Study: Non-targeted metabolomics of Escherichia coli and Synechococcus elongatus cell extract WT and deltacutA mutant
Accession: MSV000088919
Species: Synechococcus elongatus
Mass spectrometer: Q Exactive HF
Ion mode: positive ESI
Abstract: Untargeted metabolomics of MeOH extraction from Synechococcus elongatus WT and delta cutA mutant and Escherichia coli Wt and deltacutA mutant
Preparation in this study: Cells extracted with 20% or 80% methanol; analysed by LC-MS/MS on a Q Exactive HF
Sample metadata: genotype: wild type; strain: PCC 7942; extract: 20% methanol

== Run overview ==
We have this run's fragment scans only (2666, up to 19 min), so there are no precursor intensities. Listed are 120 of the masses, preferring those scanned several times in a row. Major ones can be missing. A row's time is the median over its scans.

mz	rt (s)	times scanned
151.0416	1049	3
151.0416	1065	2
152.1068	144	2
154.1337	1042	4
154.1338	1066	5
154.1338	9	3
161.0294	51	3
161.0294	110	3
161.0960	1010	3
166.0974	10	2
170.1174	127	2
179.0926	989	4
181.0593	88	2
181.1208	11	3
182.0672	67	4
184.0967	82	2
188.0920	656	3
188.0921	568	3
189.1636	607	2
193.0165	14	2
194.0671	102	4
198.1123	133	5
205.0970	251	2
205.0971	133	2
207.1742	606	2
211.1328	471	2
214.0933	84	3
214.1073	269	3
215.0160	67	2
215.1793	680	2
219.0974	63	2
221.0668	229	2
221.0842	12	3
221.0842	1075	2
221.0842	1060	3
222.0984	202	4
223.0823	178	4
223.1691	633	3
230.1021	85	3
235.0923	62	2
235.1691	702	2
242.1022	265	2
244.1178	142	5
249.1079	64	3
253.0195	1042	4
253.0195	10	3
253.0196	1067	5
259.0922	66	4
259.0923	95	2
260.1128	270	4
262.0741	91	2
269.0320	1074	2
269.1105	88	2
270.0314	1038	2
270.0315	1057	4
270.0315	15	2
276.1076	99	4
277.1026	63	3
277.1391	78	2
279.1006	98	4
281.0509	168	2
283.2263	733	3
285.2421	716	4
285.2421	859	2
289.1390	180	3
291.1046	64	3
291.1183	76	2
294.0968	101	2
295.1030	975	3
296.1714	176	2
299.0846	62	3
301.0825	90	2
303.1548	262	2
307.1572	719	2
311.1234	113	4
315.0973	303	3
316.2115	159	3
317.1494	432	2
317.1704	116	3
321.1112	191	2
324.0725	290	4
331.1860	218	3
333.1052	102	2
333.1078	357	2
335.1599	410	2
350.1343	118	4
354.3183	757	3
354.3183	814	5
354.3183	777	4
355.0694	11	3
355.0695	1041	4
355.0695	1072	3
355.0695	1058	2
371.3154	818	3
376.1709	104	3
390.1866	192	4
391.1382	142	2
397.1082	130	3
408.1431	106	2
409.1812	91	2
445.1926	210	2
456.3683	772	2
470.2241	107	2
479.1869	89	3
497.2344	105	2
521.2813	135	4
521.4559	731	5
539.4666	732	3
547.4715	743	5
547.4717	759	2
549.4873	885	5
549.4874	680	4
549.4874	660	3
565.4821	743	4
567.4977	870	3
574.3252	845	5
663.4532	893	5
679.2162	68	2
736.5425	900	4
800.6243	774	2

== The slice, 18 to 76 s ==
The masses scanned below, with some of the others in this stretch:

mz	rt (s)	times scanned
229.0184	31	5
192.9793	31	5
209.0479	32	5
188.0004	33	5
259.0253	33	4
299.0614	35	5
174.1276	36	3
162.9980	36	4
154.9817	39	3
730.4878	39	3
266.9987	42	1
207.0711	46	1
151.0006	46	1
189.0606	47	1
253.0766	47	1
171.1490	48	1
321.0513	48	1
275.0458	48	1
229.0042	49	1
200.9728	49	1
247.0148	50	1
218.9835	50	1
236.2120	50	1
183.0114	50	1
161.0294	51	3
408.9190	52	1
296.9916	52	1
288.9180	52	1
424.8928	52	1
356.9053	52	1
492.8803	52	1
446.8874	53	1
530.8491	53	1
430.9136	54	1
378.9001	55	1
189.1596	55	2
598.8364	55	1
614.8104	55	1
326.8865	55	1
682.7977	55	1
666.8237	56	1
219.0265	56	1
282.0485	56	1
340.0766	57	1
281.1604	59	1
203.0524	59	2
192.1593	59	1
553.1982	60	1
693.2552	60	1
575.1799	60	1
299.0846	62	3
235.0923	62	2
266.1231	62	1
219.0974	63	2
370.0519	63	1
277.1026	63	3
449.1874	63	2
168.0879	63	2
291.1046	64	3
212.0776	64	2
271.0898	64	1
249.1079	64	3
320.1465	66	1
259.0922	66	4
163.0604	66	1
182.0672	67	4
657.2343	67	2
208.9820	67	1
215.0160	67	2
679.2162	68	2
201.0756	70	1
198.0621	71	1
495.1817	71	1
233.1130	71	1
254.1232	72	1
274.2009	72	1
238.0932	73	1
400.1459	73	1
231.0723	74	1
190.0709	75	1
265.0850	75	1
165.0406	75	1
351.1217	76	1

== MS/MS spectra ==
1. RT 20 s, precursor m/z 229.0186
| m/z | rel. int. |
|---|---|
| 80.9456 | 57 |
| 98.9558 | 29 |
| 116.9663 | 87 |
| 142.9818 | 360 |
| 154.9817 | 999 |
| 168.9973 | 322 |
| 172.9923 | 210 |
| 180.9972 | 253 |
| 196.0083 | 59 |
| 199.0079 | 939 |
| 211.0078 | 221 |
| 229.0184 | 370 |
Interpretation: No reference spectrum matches. No formula scored well. Precursor loses H2O to 211.0078, CH2O to 199.0079, C2H4O2 to 168.9973.

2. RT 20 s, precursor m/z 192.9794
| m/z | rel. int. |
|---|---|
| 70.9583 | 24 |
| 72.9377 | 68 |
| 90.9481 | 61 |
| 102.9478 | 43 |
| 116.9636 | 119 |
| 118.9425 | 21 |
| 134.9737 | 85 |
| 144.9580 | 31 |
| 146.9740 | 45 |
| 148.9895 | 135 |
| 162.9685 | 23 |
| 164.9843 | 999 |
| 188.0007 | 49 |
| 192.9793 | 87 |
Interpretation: Reads as inorganic or metal-containing ion. (p = 0.80)

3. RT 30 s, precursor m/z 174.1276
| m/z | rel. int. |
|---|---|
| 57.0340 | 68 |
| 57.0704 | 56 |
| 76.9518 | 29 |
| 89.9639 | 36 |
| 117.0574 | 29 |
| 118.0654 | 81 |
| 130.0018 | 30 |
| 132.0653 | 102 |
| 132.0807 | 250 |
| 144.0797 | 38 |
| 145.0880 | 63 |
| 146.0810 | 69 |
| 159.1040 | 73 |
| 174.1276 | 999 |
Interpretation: [M+H]+ of C12H15N, probably 2,2,4-Trimethyl-1,2-dihydroquinoline, CC1=CC(C)(C)Nc2ccccc21. (p = 0.80).
Possible structures for C12H15N [M+H]+ (probability):
- 2,2,4-Trimethyl-1,2-dihydroquinoline, CC1=CC(C)(C)Nc2ccccc21, p=0.80
- none of these, p=0.20
Fragment ions:
- 174.1276 C12H16N+ precursor
- 159.1040 C11H13N+•
- 145.0880 C10H11N+•
- 132.0807 C9H10N+
- 118.0654 C8H8N+
- 117.0574 C8H7N+•
- 57.0704 C4H9+

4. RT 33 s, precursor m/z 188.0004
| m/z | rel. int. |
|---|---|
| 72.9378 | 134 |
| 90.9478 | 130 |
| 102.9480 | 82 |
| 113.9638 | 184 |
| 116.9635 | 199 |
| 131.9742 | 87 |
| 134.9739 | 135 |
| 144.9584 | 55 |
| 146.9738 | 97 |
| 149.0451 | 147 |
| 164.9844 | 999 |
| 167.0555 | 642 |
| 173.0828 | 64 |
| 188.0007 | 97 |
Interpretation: Reads as inorganic or metal-containing ion. (p = 0.80)

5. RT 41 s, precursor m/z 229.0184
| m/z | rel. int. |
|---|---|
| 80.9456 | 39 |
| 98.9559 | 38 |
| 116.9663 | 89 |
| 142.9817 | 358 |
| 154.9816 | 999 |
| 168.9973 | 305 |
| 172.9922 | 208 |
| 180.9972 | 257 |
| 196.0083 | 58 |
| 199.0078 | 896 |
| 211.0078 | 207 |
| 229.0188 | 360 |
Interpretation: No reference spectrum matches. No formula scored well. Precursor loses H2O to 211.0078, CH2O to 199.0078, C2H4O2 to 168.9973.

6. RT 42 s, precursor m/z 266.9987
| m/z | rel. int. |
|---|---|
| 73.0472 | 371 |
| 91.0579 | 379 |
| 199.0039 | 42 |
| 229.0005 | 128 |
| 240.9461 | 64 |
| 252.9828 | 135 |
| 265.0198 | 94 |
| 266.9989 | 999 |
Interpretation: Reads as metal adduct ion. (p = 0.59)

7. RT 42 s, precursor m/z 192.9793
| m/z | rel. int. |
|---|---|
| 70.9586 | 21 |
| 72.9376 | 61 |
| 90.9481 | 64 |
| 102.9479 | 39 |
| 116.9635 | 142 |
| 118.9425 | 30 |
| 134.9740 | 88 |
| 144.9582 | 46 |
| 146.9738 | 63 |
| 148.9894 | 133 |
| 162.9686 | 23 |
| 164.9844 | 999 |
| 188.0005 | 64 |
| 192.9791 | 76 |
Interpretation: Reads as inorganic or metal-containing ion. (p = 0.80)

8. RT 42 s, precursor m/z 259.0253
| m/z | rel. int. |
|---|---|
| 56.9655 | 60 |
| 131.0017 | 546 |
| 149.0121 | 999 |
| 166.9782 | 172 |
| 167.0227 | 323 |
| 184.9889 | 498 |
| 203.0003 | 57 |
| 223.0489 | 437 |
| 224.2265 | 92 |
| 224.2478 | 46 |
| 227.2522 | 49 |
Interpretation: Reads as metal adduct ion. (p = 0.63)

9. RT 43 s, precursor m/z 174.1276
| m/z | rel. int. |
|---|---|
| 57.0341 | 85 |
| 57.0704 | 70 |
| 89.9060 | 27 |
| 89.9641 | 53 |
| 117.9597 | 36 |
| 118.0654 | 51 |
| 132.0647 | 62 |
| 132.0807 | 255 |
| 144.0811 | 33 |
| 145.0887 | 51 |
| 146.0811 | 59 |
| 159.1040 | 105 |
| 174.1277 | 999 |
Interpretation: Likely 2,2,4-Trimethyl-1,2-dihydroquinoline, CC1=CC(C)(C)Nc2ccccc21 or a close isomer (C12H15N, [M+H]+). (p = 0.72).
Possible structures for C12H15N [M+H]+ (probability):
- 2,2,4-Trimethyl-1,2-dihydroquinoline, CC1=CC(C)(C)Nc2ccccc21, p=0.37
- none of these, p=0.63
Fragment ions:
- 174.1277 C12H16N+ precursor
- 159.1040 C11H13N+•
- 145.0887 C10H11N+•
- 144.0811 C10H10N+
- 132.0807 C9H10N+
- 118.0654 C8H8N+
- 57.0704 C4H9+

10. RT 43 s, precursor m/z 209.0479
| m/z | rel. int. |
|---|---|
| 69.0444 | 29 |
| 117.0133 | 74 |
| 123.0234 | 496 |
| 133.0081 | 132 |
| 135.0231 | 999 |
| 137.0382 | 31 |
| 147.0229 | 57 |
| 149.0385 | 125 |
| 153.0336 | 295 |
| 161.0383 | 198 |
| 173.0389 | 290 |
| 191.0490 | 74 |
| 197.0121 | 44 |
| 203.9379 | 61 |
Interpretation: Likely calcium adduct ion: CaC9H13O3+. (p = 0.57)

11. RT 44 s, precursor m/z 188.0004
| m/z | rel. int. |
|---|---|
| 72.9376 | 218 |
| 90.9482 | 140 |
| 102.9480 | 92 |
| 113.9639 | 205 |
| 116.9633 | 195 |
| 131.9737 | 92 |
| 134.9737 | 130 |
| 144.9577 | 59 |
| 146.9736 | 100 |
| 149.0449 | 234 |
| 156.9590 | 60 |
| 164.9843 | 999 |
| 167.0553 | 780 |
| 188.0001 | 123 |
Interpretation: Reads as inorganic or metal-containing ion. (p = 0.80)

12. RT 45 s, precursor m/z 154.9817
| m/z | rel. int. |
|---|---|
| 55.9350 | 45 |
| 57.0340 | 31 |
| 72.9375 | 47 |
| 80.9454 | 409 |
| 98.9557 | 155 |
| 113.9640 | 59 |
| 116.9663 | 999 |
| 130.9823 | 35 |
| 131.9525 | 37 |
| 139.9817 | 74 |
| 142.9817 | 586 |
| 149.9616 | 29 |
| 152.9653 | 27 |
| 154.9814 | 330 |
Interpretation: Reads as inorganic or metal-containing ion. (p = 0.80)

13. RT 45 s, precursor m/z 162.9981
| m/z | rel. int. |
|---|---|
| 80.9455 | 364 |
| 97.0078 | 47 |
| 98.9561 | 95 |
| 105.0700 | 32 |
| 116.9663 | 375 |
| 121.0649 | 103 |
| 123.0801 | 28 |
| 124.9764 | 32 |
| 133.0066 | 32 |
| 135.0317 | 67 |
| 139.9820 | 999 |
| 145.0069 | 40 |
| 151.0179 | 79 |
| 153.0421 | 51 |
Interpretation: Reads as inorganic or metal-containing ion. (p = 0.80)

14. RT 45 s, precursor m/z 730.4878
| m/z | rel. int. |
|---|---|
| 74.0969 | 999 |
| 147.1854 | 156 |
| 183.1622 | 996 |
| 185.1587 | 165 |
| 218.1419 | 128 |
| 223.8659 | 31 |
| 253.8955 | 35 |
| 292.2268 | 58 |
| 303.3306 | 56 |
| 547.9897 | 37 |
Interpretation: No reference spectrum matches. Formula candidates: C42H68NO9+, score 0.36. Small ions: 74.0969 C4H12N+.

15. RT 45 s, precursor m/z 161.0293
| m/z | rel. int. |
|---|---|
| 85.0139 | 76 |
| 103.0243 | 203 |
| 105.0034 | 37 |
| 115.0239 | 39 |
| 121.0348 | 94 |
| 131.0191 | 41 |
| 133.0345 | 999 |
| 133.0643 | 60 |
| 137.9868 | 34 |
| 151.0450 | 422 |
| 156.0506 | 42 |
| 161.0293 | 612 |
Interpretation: Likely magnesium adduct ion: MgC4H9O5+. (p = 0.94)

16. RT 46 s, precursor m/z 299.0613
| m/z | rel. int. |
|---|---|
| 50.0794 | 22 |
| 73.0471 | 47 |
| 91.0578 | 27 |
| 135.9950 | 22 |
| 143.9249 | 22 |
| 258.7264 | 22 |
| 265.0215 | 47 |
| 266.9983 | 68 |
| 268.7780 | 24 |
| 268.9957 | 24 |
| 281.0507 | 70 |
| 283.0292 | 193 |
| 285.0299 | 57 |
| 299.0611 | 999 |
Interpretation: Reads as metal adduct ion. (p = 0.52)

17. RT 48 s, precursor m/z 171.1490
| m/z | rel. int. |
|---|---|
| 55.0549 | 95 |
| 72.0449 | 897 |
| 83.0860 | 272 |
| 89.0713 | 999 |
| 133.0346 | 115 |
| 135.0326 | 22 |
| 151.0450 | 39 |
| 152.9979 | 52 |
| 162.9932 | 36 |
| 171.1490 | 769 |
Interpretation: Likely formula C9H18N2O ([M+H]+, ion C9H19N2O+). (p = 0.89).
Possible structures for C9H18N2O [M+H]+ (probability):
- 3-Cyclohexyl-1,1-dimethylurea, CN(C)C(=O)NC1CCCCC1, p=0.28
- none of these, p=0.72
Fragment ions:
- 171.1490 C9H19N2O+ precursor
- 89.0713 C3H9N2O+
- 83.0860 C6H11+
- 72.0449 C3H6NO+
- 55.0549 C4H7+

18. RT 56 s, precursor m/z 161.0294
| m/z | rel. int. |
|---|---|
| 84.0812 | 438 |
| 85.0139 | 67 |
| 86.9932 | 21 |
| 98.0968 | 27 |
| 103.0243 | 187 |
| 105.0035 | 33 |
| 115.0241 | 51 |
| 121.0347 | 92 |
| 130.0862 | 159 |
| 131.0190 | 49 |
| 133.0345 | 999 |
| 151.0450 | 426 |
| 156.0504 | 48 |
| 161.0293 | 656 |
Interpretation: Likely magnesium adduct ion: MgC4H9O5+. (p = 0.94)

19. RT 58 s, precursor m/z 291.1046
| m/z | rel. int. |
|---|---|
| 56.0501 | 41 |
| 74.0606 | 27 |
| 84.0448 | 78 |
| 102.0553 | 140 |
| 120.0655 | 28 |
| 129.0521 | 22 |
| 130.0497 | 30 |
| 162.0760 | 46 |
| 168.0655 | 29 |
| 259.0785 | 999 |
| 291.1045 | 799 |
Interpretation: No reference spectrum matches. No formula scored well. Precursor loses CH4O to 259.0785. Small ions: 84.0448 C4H6NO+.

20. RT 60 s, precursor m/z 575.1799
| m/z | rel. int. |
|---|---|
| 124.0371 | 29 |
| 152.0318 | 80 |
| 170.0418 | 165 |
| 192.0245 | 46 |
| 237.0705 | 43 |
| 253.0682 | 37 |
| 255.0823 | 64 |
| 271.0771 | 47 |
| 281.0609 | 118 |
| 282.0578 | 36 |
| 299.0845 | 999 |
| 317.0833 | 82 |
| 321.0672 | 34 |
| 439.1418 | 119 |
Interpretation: Tentatively .gamma.-Glutamyl-L-glutamic Acid, NC(CCC(=O)NC(CCC(=O)O)C(=O)O)C(=O)O (C10H16N2O7, [2M+Na]+). (p = 0.63). Class: Carboxylic acids and derivatives. Another ion of the same compound would help confirm this.
Fragment ions:
- 439.1418 C15H28NaO13+
- 317.0833 C8H17N2O11+
- 271.0771 C7H15N2O9+
- 255.0823 C7H15N2O8+
- 152.0318 C5H7NNaO3+

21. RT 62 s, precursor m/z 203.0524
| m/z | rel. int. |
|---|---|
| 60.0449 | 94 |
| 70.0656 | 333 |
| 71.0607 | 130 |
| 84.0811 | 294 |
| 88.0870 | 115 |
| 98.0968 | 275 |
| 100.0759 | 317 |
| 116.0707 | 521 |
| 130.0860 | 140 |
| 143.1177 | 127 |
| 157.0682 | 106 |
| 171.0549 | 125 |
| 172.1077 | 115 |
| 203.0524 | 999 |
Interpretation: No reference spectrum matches. No formula scored well. Small ions: 71.0607 C3H7N2+.

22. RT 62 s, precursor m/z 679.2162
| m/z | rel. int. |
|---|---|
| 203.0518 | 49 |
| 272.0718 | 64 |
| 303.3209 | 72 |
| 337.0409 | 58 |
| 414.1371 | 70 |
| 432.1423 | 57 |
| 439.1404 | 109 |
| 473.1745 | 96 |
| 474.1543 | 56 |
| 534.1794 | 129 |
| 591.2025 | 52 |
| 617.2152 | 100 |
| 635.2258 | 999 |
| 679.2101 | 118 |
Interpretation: Composition C25H40N2NaO18+; not identified further. Another ion of the same compound would help confirm this.

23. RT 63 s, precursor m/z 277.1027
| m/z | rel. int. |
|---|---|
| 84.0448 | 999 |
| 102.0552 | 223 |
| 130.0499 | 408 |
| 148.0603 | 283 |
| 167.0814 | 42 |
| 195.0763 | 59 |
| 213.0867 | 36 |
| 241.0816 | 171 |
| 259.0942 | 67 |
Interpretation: Elutes with scan 20, and together they fit one molecule, C10H16N2O7, as [2M+Na]+ there and [M+H]+ here. [M+H]+ of C10H16N2O7, probably .gamma.-Glutamyl-L-glutamic Acid, NC(CCC(=O)NC(CCC(=O)O)C(=O)O)C(=O)O. (p = 0.81). Class: Carboxylic acids and derivatives.
Possible structures for C10H16N2O7 [M+H]+ (probability):
- .gamma.-Glutamyl-L-glutamic Acid, NC(CCC(=O)NC(CCC(=O)O)C(=O)O)C(=O)O, p=0.81
- Glu-glu, NC(CCC(=O)O)C(=O)NC(CCC(=O)O)C(=O)O, p=0.05
- none of these, p=0.14
Fragment ions:
- 241.0816 C10H13N2O5+
- 195.0763 C9H11N2O3+
- 167.0814 C8H11N2O2+
- 148.0603 C5H10NO4+ (piece *NC(CCC(=O)O)C(=O)O)
- 130.0499 C5H8NO3+ (piece *C(=O)CCC(N)C(=O)O)
- 102.0552 C4H8NO2+ (piece *CCC(N)C(=O)O)
- 84.0448 C4H6NO+

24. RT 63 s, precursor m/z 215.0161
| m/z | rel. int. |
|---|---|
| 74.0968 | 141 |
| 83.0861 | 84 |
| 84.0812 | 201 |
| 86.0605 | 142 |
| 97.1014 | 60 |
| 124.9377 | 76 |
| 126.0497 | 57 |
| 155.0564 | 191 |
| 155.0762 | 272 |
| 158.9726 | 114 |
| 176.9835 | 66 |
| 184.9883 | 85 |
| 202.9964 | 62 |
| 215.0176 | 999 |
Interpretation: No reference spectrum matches. No formula scored well.

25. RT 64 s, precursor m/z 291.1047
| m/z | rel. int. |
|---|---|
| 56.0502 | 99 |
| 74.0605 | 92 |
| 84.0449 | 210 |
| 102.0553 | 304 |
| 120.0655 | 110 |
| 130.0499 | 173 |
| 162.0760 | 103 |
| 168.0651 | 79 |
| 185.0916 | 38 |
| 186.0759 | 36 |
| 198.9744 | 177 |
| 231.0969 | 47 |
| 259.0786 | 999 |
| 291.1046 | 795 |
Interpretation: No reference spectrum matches. No formula scored well. Precursor loses CH4O to 259.0786. Small ions: 162.0760 C6H12NO4+, 130.0499 C5H8NO3+, 120.0655 C4H10NO3+, 102.0553 C4H8NO2+, 84.0449 C4H6NO+, 74.0605 C3H8NO+. Possible markers: 84.0449 (glutamate or glutamine fragment).

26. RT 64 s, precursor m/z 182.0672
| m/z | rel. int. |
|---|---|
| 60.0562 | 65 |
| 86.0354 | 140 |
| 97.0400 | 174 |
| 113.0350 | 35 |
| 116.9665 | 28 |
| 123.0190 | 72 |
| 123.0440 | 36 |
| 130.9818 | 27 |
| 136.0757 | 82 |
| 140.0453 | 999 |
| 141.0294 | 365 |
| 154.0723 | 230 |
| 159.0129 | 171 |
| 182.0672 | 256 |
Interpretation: Likely formula C6H7N5O2 ([M+H]+, ion C6H8N5O2+). (p = 0.97).
Possible structures for C6H7N5O2 [M+H]+ (probability):
- NC1=NC(=O)C2NC=NC2C(=O)N1, p=0.12
- 4-hydroxy-2-imino-1,4a,8,8a-tetrahydropteridin-7-one, NC1=NC2NC(=O)C=NC2C(=O)N1, p=0.11
- NC(N)=NC(=O)c1c[nH]c(=O)cn1 (in silico), p=0.06
- 2-amino-4a,5,7,8-tetrahydropteridine-4,6-dione, NC1=NC(=O)C2NC(=O)CNC2=N1, p=0.05
- none of these, p=0.66
Fragment ions:
- 182.0672 C6H8N5O2+ precursor
- 154.0723 C5H8N5O+
- 140.0453 C5H6N3O2+
- 123.0190 C5H3N2O2+
- 97.0400 C4H5N2O+

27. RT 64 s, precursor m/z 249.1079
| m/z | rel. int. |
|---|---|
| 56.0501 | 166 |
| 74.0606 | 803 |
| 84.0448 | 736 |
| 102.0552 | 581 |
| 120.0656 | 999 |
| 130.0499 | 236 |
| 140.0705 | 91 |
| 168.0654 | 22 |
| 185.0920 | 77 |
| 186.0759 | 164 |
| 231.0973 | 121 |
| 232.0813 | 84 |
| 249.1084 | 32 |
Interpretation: [M+H]+ of C9H16N2O6, probably gamma-glutamylthreonine, CC(O)C(NC(=O)CCC(N)C(=O)O)C(=O)O. (p = 0.77). Class: Carboxylic acids and derivatives.
Possible structures for C9H16N2O6 [M+H]+ (probability):
- gamma-glutamylthreonine, CC(O)C(NC(=O)CCC(N)C(=O)O)C(=O)O, p=0.77
- none of these, p=0.23
Fragment ions:
- 249.1084 C9H17N2O6+ precursor
- 232.0813 C9H14NO6+
- 231.0973 C9H15N2O5+
- 186.0759 C8H12NO4+
- 185.0920 C8H13N2O3+
- 140.0705 C7H10NO2+
- 130.0499 C5H8NO3+ (piece *C(=O)CCC(N)C(=O)O)
- 120.0656 C4H10NO3+ (piece *NC(C(=O)O)C(C)O)
- 102.0552 C4H8NO2+ (piece *CCC(N)C(=O)O)
- 84.0448 C4H6NO+
- 74.0606 C3H8NO+
- 56.0501 C3H6N+

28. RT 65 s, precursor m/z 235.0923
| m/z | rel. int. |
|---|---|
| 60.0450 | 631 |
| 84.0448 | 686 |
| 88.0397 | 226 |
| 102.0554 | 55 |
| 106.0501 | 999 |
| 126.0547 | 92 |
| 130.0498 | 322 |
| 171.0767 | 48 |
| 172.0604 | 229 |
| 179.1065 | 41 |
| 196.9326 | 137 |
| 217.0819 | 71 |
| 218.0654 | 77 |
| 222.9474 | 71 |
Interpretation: [M+H]+ of C8H14N2O6, probably NC(CCC(=O)NC(CO)C(=O)O)C(=O)O. (p = 0.76). Class: Carboxylic acids and derivatives.
Possible structures for C8H14N2O6 [M+H]+ (probability):
- NC(CCC(=O)NC(CO)C(=O)O)C(=O)O, p=0.76
- none of these, p=0.24
Fragment ions:
- 218.0654 C8H12NO6+
- 217.0819 C8H13N2O5+
- 172.0604 C7H10NO4+
- 171.0767 C7H11N2O3+
- 130.0498 C5H8NO3+ (piece *C(=O)CCC(N)C(=O)O)
- 126.0547 C6H8NO2+
- 106.0501 C3H8NO3+
- 102.0554 C4H8NO2+ (piece *CCC(N)C(=O)O)
- 88.0397 C3H6NO2+
- 84.0448 C4H6NO+
- 60.0450 C2H6NO+

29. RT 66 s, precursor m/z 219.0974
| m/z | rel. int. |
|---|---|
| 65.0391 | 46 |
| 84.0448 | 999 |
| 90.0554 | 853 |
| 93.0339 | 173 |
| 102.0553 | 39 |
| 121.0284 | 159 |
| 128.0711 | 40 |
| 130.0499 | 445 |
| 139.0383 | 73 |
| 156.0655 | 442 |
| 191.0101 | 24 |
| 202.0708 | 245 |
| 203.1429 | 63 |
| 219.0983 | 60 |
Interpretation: Tentatively CC(NC(=O)CCC(N)C(=O)O)C(=O)O (C8H14N2O5, [M+H]+). (p = 0.66). Class: Carboxylic acids and derivatives.
Possible structures for C8H14N2O5 [M+H]+ (probability):
- CC(NC(=O)CCC(N)C(=O)O)C(=O)O, p=0.66
- none of these, p=0.34
Fragment ions:
- 219.0983 C8H15N2O5+ precursor
- 202.0708 C8H12NO5+
- 156.0655 C7H10NO3+
- 139.0383 C7H7O3+
- 130.0499 C5H8NO3+
- 121.0284 C7H5O2+
- 93.0339 C6H5O+
- 90.0554 C3H8NO2+
- 84.0448 C4H6NO+
- 65.0391 C5H5+

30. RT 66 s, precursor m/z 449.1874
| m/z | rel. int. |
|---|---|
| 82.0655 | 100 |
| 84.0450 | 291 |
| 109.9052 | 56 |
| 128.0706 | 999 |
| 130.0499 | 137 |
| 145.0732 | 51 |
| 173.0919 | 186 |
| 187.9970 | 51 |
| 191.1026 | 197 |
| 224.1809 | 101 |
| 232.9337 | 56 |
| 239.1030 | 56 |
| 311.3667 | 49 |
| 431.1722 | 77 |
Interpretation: Likely formula C17H28N4O10 ([M+H]+, ion C17H29N4O10+). (p = 0.98). Class: Carboxylic acids and derivatives.
Possible structures for C17H28N4O10 [M+H]+ (probability):
- NC(CCCC(NC(=O)CCC(NC(=O)C(N)CCC(=O)O)C(=O)O)C(=O)O)C(=O)O (in silico), p=0.11
- NC(CCCC(NC(=O)CCC(NC(=O)CCC(N)C(=O)O)C(=O)O)C(=O)O)C(=O)O (in silico), p=0.07
- none of these, p=0.82
Fragment ions:
- 239.1030 C11H15N2O4+
- 191.1026 C7H15N2O4+
- 173.0919 C7H13N2O3+
- 130.0499 C5H8NO3+
- 128.0706 C6H10NO2+
- 84.0450 C4H6NO+
- 82.0655 C5H8N+

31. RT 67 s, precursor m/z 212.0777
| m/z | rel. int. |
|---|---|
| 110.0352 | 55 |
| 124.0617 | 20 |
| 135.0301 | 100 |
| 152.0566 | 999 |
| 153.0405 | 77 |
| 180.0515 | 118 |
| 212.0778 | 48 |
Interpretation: Likely formula C7H9N5O3 ([M+H]+, ion C7H10N5O3+). (p = 0.97).
Fragment ions:
- 212.0778 C7H10N5O3+ precursor
- 180.0515 C6H6N5O2+
- 153.0405 C5H5N4O2+
- 152.0566 C5H6N5O+
- 135.0301 C5H3N4O+
- 110.0352 C4H4N3O+

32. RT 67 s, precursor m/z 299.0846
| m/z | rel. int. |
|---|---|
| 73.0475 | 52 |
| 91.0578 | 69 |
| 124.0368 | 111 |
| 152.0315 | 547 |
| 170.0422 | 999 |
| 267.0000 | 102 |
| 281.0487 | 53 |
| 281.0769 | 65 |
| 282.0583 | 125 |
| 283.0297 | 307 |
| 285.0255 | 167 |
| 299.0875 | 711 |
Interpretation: Appears at about the same time as scan 23, and the two masses fit one molecule, C10H16N2O7, as [M+H]+ there and [M+Na]+ here. From this scan alone: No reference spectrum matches. No formula scored well. Precursor loses NH3 to 282.0583, C5H7NO3 to 170.0422.

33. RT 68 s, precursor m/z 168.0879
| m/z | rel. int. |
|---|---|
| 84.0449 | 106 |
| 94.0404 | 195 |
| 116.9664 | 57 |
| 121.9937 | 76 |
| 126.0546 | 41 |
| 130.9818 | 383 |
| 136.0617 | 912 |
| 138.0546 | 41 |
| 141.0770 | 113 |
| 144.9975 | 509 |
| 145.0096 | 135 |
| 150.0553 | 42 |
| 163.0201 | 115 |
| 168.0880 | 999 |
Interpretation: Likely formula C6H9N5O ([M+H]+, ion C6H10N5O+). A better scan would help confirm this. (p = 0.90).
Possible structures for C6H9N5O [M+H]+ (probability):
- 6-methoxy-5,7-dihydro-4H-purin-2-amine, COC1=NC(N)=NC2N=CNC12, p=0.21
- 4-methoxy-8-methylidene-1H-1,3,5,7-tetrazocin-2-amine, C=C1N=CN=C(OC)N=C(N)N1, p=0.07
- 6-methoxy-1,4-dihydropyrrolo[2,3-d]imidazole-2,5-diamine, COc1c(N)[nH]c2nc(N)[nH]c12, p=0.03
- none of these, p=0.69
Fragment ions:
- 168.0880 C6H10N5O+ precursor
- 141.0770 C5H9N4O+
- 136.0617 C5H6N5+
- 94.0404 C4H4N3+
- 84.0449 C4H6NO+

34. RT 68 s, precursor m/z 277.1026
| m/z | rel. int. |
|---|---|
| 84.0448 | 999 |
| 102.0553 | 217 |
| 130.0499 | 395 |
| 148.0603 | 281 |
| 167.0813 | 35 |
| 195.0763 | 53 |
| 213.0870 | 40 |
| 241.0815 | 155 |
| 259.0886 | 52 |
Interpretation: Comes out with scan 20, and together they fit one molecule, C10H16N2O7, as [2M+Na]+ there and [M+H]+ here. Going by this scan only: Tentatively Glu-glu, NC(CCC(=O)O)C(=O)NC(CCC(=O)O)C(=O)O or a related isomer (C10H16N2O7, [M+H]+). (p = 0.70). Class: Carboxylic acids and derivatives.
Fragment ions:
- 241.0815 C10H13N2O5+
- 213.0870 C9H13N2O4+
- 195.0763 C9H11N2O3+
- 148.0603 C5H10NO4+
- 130.0499 C5H8NO3+
- 102.0553 C4H8NO2+
- 84.0448 C4H6NO+

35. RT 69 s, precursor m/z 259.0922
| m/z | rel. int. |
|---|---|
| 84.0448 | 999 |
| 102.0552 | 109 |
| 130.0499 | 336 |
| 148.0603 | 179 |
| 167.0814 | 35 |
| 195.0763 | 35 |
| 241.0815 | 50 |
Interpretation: Appears at about the same time as scan 23, and the two masses fit one molecule, C10H16N2O7, as [M+H]+ there and [M+H-H2O]+ here. So this ion is probably C10H15N2O6+.
Fragment ions:
- 241.0815 C10H13N2O5+
- 148.0603 C5H10NO4+
- 130.0499 C5H8NO3+
- 102.0552 C4H8NO2+
- 84.0448 C4H6NO+

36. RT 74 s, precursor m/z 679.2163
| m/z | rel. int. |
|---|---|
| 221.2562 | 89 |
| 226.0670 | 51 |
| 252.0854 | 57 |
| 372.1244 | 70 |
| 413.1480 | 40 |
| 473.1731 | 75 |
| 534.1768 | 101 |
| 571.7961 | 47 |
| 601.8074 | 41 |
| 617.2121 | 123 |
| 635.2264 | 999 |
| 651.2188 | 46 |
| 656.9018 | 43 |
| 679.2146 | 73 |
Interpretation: Composition C25H40N2NaO18+; not identified further. (p = 0.98). Class: Organooxygen compounds. Another ion of the same compound would help confirm this.
Fragment ions:
- 679.2146 C25H40N2NaO18+ precursor
- 635.2264 C24H40N2NaO16+
- 372.1244 C23H18NO4+
- 252.0854 C10H15NNaO5+

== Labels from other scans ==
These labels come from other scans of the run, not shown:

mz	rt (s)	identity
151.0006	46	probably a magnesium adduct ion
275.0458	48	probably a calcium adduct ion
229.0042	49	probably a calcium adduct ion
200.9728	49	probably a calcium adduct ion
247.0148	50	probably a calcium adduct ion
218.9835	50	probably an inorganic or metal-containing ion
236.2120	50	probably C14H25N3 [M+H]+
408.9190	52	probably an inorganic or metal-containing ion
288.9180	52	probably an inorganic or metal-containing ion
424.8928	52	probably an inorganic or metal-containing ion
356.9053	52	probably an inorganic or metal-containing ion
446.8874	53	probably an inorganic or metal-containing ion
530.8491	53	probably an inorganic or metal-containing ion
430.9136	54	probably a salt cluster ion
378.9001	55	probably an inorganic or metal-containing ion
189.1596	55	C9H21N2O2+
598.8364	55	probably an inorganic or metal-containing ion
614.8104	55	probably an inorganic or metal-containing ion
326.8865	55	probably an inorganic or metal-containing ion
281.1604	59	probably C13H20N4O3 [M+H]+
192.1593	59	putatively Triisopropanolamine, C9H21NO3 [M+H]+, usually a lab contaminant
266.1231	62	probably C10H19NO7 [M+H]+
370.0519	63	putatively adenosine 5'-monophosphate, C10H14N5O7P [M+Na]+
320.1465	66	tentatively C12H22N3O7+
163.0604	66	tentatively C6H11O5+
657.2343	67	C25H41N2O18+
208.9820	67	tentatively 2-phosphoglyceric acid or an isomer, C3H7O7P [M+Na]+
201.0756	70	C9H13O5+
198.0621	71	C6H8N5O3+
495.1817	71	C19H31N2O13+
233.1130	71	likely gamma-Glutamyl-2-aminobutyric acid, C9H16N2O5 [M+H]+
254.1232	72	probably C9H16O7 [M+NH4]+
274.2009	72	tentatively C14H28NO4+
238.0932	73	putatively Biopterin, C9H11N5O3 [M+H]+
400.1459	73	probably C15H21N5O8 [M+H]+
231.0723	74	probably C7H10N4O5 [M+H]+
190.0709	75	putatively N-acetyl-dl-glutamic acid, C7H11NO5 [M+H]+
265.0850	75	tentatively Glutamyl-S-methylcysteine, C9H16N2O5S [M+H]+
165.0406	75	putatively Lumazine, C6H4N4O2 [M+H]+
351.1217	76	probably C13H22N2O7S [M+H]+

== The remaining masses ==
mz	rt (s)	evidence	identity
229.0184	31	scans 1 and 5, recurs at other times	not assigned (perhaps background, or a peak's tail)
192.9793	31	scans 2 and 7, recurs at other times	probably an inorganic or metal-containing ion (perhaps background, or a peak's tail)
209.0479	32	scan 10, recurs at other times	probably a calcium adduct ion (perhaps background, or a peak's tail)
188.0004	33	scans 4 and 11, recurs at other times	probably an inorganic or metal-containing ion (perhaps background, or a peak's tail)
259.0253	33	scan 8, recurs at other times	probably a metal adduct ion (perhaps background, or a peak's tail)
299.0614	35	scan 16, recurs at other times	probably a metal adduct ion (perhaps background, or a peak's tail)
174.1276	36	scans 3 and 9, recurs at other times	likely 2,2,4-Trimethyl-1,2-dihydroquinoline, C12H15N [M+H]+, usually a lab contaminant (perhaps background, or a peak's tail)
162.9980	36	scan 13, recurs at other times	probably an inorganic or metal-containing ion (perhaps background, or a peak's tail)
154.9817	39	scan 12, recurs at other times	probably an inorganic or metal-containing ion (perhaps background, or a peak's tail)
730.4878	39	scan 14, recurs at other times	not assigned (perhaps background, or a peak's tail)
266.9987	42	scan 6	probably a metal adduct ion
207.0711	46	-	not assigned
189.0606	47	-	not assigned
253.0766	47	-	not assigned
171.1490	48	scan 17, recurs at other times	probably C9H18N2O [M+H]+ (perhaps background, or a peak's tail)
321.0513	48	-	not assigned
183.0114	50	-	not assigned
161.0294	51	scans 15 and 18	probably a magnesium adduct ion
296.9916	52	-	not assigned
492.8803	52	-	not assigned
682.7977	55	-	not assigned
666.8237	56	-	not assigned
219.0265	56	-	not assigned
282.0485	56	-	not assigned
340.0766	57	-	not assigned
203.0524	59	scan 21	not assigned
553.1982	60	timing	probably [2M+H]+ of the molecule that gives 277.1026 (likely .gamma.-Glutamyl-L-glutamic Acid)
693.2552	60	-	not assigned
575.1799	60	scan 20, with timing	probably [2M+Na]+ of the molecule that gives 277.1026 (likely .gamma.-Glutamyl-L-glutamic Acid)
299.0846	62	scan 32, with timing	probably [M+Na]+ of the molecule that gives 277.1026 (likely .gamma.-Glutamyl-L-glutamic Acid)
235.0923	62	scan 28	likely NC(CCC(=O)NC(CO)C(=O)O)C(=O)O, C8H14N2O6 [M+H]+
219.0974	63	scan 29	tentatively CC(NC(=O)CCC(N)C(=O)O)C(=O)O, C8H14N2O5 [M+H]+
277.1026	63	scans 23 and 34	likely .gamma.-Glutamyl-L-glutamic Acid, C10H16N2O7 [M+H]+
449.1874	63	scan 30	probably C17H28N4O10 [M+H]+
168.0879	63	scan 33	probably C6H9N5O [M+H]+
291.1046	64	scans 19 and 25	not assigned
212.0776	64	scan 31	probably C7H9N5O3 [M+H]+
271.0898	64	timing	probably [M+Na]+ of the molecule that gives 249.1079 (likely gamma-glutamylthreonine)
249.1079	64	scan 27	likely gamma-glutamylthreonine, C9H16N2O6 [M+H]+
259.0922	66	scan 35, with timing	probably [M+H-H2O]+ of the molecule that gives 277.1026 (likely .gamma.-Glutamyl-L-glutamic Acid)
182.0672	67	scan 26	probably C6H7N5O2 [M+H]+
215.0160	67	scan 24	not assigned
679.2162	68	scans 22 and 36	probably C25H40N2NaO18+

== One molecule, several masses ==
- At 63 s, 5 masses probably come from one molecule, likely .gamma.-Glutamyl-L-glutamic Acid (C10H16N2O7): 277.1026 [M+H]+, 299.0846 [M+Na]+, 259.0922 [M+H-H2O]+, 553.1982 [2M+H]+ and 575.1799 [2M+Na]+.
- At 64 s, 2 masses probably come from one molecule, likely gamma-glutamylthreonine (C9H16N2O6): 249.1079 [M+H]+ and 271.0898 [M+Na]+.